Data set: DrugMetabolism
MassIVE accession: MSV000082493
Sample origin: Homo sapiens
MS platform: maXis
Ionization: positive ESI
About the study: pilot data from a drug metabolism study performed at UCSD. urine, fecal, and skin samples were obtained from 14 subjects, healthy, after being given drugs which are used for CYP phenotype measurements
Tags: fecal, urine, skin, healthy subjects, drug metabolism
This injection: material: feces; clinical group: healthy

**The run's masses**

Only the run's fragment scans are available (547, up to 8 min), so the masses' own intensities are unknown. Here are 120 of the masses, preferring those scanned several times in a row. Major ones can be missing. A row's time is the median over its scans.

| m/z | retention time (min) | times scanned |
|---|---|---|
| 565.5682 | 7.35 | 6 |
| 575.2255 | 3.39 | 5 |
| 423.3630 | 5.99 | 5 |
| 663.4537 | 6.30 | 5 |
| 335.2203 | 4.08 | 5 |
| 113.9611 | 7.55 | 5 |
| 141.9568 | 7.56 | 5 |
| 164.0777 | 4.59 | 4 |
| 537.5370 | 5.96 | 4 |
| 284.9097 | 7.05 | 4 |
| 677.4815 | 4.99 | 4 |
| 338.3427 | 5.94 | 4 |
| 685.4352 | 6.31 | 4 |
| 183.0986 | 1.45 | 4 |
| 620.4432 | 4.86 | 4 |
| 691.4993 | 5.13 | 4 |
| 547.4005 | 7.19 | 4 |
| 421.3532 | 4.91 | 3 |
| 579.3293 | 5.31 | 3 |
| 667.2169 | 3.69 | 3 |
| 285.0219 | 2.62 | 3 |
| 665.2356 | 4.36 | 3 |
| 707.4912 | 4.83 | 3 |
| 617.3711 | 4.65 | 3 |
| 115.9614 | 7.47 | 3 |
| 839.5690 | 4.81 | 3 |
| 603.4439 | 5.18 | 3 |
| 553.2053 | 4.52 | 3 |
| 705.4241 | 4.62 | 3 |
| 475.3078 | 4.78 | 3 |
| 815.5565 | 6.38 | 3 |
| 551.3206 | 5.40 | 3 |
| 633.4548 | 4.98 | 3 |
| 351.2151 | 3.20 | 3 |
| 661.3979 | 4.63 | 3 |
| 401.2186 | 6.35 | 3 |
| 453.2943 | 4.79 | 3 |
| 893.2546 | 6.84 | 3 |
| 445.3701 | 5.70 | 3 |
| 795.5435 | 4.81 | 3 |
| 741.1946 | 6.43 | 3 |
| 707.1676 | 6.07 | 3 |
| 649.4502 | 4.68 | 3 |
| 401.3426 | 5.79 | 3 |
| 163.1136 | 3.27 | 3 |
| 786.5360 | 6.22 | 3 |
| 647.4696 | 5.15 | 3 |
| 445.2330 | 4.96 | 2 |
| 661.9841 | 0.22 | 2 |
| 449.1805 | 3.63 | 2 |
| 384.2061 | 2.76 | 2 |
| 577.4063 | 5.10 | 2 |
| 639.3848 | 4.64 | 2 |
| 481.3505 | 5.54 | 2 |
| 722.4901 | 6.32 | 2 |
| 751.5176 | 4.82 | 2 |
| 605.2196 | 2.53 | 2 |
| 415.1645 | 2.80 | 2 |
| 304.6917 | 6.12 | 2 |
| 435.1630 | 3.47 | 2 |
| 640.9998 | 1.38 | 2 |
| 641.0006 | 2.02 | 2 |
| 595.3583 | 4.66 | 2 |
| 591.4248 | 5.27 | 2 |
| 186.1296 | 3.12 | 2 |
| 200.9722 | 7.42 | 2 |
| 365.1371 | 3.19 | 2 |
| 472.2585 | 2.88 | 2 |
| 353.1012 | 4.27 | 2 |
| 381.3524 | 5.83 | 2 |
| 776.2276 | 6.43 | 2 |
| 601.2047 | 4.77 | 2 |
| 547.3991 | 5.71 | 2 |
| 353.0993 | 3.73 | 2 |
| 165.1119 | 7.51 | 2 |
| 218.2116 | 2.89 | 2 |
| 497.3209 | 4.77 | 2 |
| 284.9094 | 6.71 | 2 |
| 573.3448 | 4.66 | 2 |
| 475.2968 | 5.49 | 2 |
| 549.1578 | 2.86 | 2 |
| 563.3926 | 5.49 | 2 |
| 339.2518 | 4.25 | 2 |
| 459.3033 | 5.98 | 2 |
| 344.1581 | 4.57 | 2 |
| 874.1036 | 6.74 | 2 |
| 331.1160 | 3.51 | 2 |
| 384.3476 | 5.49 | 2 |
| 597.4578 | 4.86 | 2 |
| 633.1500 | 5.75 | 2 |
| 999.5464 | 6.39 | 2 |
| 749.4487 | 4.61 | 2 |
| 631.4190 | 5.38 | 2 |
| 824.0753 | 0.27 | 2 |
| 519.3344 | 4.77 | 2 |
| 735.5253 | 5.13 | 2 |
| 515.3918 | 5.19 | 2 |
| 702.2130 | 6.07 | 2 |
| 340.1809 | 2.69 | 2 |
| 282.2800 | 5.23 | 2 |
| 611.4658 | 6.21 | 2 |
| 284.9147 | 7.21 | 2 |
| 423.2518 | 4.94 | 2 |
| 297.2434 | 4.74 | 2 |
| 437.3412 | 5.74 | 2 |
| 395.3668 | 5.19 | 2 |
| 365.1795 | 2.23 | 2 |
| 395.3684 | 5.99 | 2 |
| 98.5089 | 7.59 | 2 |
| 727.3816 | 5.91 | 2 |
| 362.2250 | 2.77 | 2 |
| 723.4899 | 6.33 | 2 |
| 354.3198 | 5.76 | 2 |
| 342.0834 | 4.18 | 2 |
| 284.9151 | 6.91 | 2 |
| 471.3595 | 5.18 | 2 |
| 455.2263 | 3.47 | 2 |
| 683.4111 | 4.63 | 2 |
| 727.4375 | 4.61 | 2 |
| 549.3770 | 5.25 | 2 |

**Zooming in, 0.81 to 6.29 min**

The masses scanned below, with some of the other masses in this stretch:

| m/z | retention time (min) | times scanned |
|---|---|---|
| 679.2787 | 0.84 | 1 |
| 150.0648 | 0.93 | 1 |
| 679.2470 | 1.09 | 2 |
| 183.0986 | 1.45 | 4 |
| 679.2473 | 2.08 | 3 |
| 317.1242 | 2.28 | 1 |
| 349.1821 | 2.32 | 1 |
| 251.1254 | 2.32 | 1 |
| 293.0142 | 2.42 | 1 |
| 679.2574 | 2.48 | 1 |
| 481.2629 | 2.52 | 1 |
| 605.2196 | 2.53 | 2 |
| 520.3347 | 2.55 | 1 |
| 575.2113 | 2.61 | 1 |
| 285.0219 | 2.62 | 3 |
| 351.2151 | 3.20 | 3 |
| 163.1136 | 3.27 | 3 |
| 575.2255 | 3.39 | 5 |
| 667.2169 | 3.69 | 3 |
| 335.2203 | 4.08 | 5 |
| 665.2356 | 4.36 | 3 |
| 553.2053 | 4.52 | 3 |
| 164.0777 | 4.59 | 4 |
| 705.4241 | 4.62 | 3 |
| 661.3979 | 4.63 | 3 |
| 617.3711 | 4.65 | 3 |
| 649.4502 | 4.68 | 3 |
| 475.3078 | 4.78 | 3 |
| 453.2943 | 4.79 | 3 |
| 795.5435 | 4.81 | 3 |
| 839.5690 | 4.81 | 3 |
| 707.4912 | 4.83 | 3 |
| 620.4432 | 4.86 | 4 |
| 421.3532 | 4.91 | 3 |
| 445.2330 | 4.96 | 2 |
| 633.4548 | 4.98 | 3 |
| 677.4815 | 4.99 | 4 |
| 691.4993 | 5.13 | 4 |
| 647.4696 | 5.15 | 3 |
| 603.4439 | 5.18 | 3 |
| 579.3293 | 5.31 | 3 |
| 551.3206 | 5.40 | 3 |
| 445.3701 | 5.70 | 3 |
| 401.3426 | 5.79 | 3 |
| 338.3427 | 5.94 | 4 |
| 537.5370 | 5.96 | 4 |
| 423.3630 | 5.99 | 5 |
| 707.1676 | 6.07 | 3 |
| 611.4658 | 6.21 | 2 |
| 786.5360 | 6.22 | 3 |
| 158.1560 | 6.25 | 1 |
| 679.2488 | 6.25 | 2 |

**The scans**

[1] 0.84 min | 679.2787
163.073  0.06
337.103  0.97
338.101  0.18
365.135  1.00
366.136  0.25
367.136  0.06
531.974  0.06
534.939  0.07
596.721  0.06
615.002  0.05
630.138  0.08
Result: Ranked ion formulas (unconfirmed): C30H47O17+, score 0.23. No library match.

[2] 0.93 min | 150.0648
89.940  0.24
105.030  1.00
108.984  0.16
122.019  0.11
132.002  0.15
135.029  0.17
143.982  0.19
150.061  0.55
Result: Best ion formula, uncertain: C7H8N3O+. This scan alone may not settle the call.

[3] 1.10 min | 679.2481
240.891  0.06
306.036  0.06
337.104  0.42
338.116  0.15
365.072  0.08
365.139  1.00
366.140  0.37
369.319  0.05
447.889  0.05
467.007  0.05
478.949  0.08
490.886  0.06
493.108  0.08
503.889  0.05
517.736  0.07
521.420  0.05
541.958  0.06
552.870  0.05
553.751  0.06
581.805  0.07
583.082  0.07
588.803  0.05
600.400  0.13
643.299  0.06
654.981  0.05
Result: Ranked ion formulas (unconfirmed): C33H40N2NaO12+, score 0.12. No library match.

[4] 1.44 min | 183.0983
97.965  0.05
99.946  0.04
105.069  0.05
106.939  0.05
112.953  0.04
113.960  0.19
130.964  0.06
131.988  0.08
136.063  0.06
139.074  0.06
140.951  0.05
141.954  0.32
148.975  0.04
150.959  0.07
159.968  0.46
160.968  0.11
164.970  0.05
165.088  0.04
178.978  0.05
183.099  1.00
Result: Likely inorganic or metal-containing ion. This scan alone may not settle the call. Estimated probability 0.78.

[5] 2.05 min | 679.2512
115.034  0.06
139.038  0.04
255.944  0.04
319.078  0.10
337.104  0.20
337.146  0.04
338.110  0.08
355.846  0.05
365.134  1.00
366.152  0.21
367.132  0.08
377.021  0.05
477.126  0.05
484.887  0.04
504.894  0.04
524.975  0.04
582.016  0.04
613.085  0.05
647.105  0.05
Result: Ranked ion formulas (unconfirmed): C38H40NaO10+, score 0.09. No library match.

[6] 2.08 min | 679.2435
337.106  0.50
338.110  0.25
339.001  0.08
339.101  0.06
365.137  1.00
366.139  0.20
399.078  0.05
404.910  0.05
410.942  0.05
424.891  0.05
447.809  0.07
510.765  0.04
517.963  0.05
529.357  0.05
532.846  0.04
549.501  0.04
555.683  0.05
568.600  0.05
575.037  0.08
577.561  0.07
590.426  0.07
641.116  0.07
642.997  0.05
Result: Ranked ion formulas (unconfirmed): C29H43O18+, score 0.29. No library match.

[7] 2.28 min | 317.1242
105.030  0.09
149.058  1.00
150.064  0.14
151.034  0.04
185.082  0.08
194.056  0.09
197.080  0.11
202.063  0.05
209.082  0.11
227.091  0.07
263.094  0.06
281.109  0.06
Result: Likely formula C14H20O8 ([M+H]+, ion C14H21O8+). Estimated probability 0.80.
Assigned peaks:
- 227.091 = C11H15O5+
- 209.082 = C11H13O4+
- 197.080 = C10H13O4+
- 185.082 = C9H13O4+
- 149.058 = C9H9O2+

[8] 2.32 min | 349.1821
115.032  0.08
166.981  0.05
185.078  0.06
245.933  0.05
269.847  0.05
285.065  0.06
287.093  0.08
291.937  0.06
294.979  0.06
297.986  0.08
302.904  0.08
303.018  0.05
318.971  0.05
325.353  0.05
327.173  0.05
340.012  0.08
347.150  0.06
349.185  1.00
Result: Best ion formula, uncertain: C14H30NaO8+. Another ion of the same compound would help confirm this.

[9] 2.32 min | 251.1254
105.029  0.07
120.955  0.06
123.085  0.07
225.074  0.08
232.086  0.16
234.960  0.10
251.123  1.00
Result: Best ion formula, uncertain: C12H20NaO4+. Another ion of the same compound would help confirm this.

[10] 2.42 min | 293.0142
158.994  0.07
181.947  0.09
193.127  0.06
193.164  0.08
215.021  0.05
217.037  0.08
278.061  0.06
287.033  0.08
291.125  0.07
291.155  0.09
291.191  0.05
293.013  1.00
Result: Composition C9H10N4NaO2S2+; not identified further. Another ion of the same compound would help confirm this.

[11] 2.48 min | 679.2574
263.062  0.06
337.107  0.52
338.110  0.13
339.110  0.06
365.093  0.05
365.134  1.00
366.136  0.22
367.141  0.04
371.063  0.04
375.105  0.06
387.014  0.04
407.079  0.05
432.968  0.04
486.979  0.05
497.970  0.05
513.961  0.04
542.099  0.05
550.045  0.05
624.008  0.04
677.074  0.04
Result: Ranked ion formulas (unconfirmed): C33H43O15+, score 0.43. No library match.

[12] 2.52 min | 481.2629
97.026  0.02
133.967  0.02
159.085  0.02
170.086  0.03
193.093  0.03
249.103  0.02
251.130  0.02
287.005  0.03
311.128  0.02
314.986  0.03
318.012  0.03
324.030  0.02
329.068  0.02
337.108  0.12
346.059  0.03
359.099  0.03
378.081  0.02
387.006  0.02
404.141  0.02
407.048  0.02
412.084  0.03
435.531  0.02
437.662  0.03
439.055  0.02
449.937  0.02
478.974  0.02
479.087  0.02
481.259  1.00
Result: Composition C20H42NaO11+; not identified further. Another ion of the same compound would help confirm this.

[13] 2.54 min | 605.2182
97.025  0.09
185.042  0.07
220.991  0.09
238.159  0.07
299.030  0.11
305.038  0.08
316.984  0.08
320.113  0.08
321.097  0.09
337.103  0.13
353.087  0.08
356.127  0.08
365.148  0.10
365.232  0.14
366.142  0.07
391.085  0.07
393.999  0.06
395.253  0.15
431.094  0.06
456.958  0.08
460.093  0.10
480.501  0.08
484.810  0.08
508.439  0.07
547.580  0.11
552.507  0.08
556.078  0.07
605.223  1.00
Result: [M+Na]+ of C28H38O13; a weak lead is Lyoniresinol 9'-glucoside, COc1cc(C2c3c(cc(OC)c(O)c3OC)CC(CO)C2COC2OC(CO)C(O)C(O)C2O)cc(OC)c1O or something close to it. This scan alone may not settle the call. Estimated probability 0.67.
Assigned peaks:
- 605.223 = precursor
- 431.094 = C19H20NaO10+
- 365.232 = C21H33O5+
- 353.087 = C16H17O9+
- 337.103 = C18H18NaO5+
- 321.097 = C16H17O7+
- 97.025 = C3H6NaO2+
Candidates for C28H38O13 [M+Na]+, with the chance of each:
- Lyoniresinol 9'-glucoside, COc1cc(C2c3c(cc(OC)c(O)c3OC)CC(CO)C2COC2OC(CO)C(O)C(O)C2O)cc(OC)c1O (0.40)
- Lyoniresinol 9-glucoside, COc1cc(C2c3c(cc(OC)c(O)c3OC)CC(COC3OC(CO)C(O)C(O)C3O)C2CO)cc(OC)c1O (0.10)
- not listed (0.50)

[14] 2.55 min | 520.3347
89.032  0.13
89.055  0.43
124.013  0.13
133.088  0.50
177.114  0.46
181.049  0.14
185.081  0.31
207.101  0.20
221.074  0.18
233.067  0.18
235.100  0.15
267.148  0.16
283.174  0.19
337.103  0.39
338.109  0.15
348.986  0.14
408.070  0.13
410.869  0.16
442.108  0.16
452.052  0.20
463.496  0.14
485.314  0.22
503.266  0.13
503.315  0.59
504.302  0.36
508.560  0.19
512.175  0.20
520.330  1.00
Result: Best ion formula, uncertain: C22H50NO12+.

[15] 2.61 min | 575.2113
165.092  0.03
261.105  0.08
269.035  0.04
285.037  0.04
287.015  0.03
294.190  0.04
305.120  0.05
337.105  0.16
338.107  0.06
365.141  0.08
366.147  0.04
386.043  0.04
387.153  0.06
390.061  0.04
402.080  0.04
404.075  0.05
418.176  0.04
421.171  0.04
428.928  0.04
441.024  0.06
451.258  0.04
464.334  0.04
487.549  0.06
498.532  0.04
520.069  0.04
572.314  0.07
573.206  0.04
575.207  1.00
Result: Best ion formula, uncertain: C27H36NaO12+. This scan alone may not settle the call.

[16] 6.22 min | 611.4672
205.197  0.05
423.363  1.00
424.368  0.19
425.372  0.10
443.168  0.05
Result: Likely formula C39H62O5 ([M+H]+, ion C39H63O5+). Estimated probability 0.81. Likely class: Prenol lipids. This scan alone may not settle the call.
Assigned peaks:
- 425.372 = C30H49O+
- 423.363 = C30H47O+

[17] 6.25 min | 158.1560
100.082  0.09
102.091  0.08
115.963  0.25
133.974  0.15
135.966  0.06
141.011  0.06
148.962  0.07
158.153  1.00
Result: Best ion formula, uncertain: C9H20NO+.

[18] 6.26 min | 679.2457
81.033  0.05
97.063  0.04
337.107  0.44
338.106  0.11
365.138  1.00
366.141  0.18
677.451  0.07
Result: Ranked ion formulas (unconfirmed): C29H43O18+, score 0.38. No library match.

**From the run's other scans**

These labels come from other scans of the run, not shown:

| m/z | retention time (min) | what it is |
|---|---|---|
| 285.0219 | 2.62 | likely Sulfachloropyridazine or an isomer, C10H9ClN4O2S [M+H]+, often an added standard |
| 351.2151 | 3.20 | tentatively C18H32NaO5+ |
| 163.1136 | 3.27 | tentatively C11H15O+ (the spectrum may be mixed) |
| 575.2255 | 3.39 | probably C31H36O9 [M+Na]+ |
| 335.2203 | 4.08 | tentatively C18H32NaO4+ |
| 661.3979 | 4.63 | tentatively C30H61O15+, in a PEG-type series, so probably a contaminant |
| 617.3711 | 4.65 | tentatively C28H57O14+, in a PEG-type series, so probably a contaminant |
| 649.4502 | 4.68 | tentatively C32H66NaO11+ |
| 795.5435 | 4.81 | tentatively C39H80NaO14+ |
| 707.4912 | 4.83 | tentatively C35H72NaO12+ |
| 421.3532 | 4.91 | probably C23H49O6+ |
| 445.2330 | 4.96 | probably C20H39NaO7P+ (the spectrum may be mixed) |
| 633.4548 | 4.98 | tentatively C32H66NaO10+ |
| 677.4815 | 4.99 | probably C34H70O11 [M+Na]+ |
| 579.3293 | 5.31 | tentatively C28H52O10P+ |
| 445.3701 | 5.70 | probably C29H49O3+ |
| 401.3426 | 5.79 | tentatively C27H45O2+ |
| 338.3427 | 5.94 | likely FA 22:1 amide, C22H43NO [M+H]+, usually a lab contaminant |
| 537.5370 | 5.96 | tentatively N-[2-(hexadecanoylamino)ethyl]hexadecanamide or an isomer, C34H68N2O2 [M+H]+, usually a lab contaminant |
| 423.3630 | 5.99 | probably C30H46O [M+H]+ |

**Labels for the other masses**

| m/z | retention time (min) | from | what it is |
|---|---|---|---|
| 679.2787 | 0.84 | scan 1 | unlabelled |
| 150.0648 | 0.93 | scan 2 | tentatively C7H8N3O+ |
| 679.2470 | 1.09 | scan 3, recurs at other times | unlabelled (perhaps background, or a peak's tail) |
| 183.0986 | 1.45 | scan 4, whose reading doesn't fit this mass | unlabelled |
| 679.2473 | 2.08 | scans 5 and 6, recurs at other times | unlabelled (perhaps background, or a peak's tail) |
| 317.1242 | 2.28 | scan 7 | probably C14H20O8 [M+H]+ |
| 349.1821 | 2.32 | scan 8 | tentatively C14H30NaO8+ |
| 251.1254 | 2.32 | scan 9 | tentatively C12H20NaO4+ |
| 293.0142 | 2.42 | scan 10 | probably C9H10N4NaO2S2+ |
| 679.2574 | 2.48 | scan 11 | unlabelled |
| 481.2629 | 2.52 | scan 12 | probably C20H42NaO11+ |
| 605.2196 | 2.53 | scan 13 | tentatively Lyoniresinol 9'-glucoside or an isomer, C28H38O13 [M+Na]+ |
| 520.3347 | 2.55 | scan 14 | tentatively C22H50NO12+ |
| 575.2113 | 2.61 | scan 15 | tentatively C27H36NaO12+ |
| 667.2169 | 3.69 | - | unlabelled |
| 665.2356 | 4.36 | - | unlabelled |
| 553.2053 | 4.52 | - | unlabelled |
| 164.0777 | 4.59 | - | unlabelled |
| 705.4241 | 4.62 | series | probably a PEG-type polymer or detergent, in a series with steps of C2H4O |
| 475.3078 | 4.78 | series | probably a PEG-type polymer or detergent, in a series with steps of C2H4O |
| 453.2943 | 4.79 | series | probably a PEG-type polymer or detergent, in a series with steps of C2H4O |
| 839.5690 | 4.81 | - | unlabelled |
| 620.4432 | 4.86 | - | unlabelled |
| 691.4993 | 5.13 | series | probably a PEG-type polymer or detergent, in a series with steps of C2H4O |
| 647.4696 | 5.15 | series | probably a PEG-type polymer or detergent, in a series with steps of C2H4O |
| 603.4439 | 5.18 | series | probably a PEG-type polymer or detergent, in a series with steps of C2H4O |
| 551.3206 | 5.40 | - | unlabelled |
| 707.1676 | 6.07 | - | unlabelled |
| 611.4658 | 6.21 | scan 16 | probably C39H62O5 [M+H]+ |
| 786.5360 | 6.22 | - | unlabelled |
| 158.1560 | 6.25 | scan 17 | tentatively C9H20NO+ |
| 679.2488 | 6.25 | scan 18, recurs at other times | unlabelled (perhaps background, or a peak's tail) |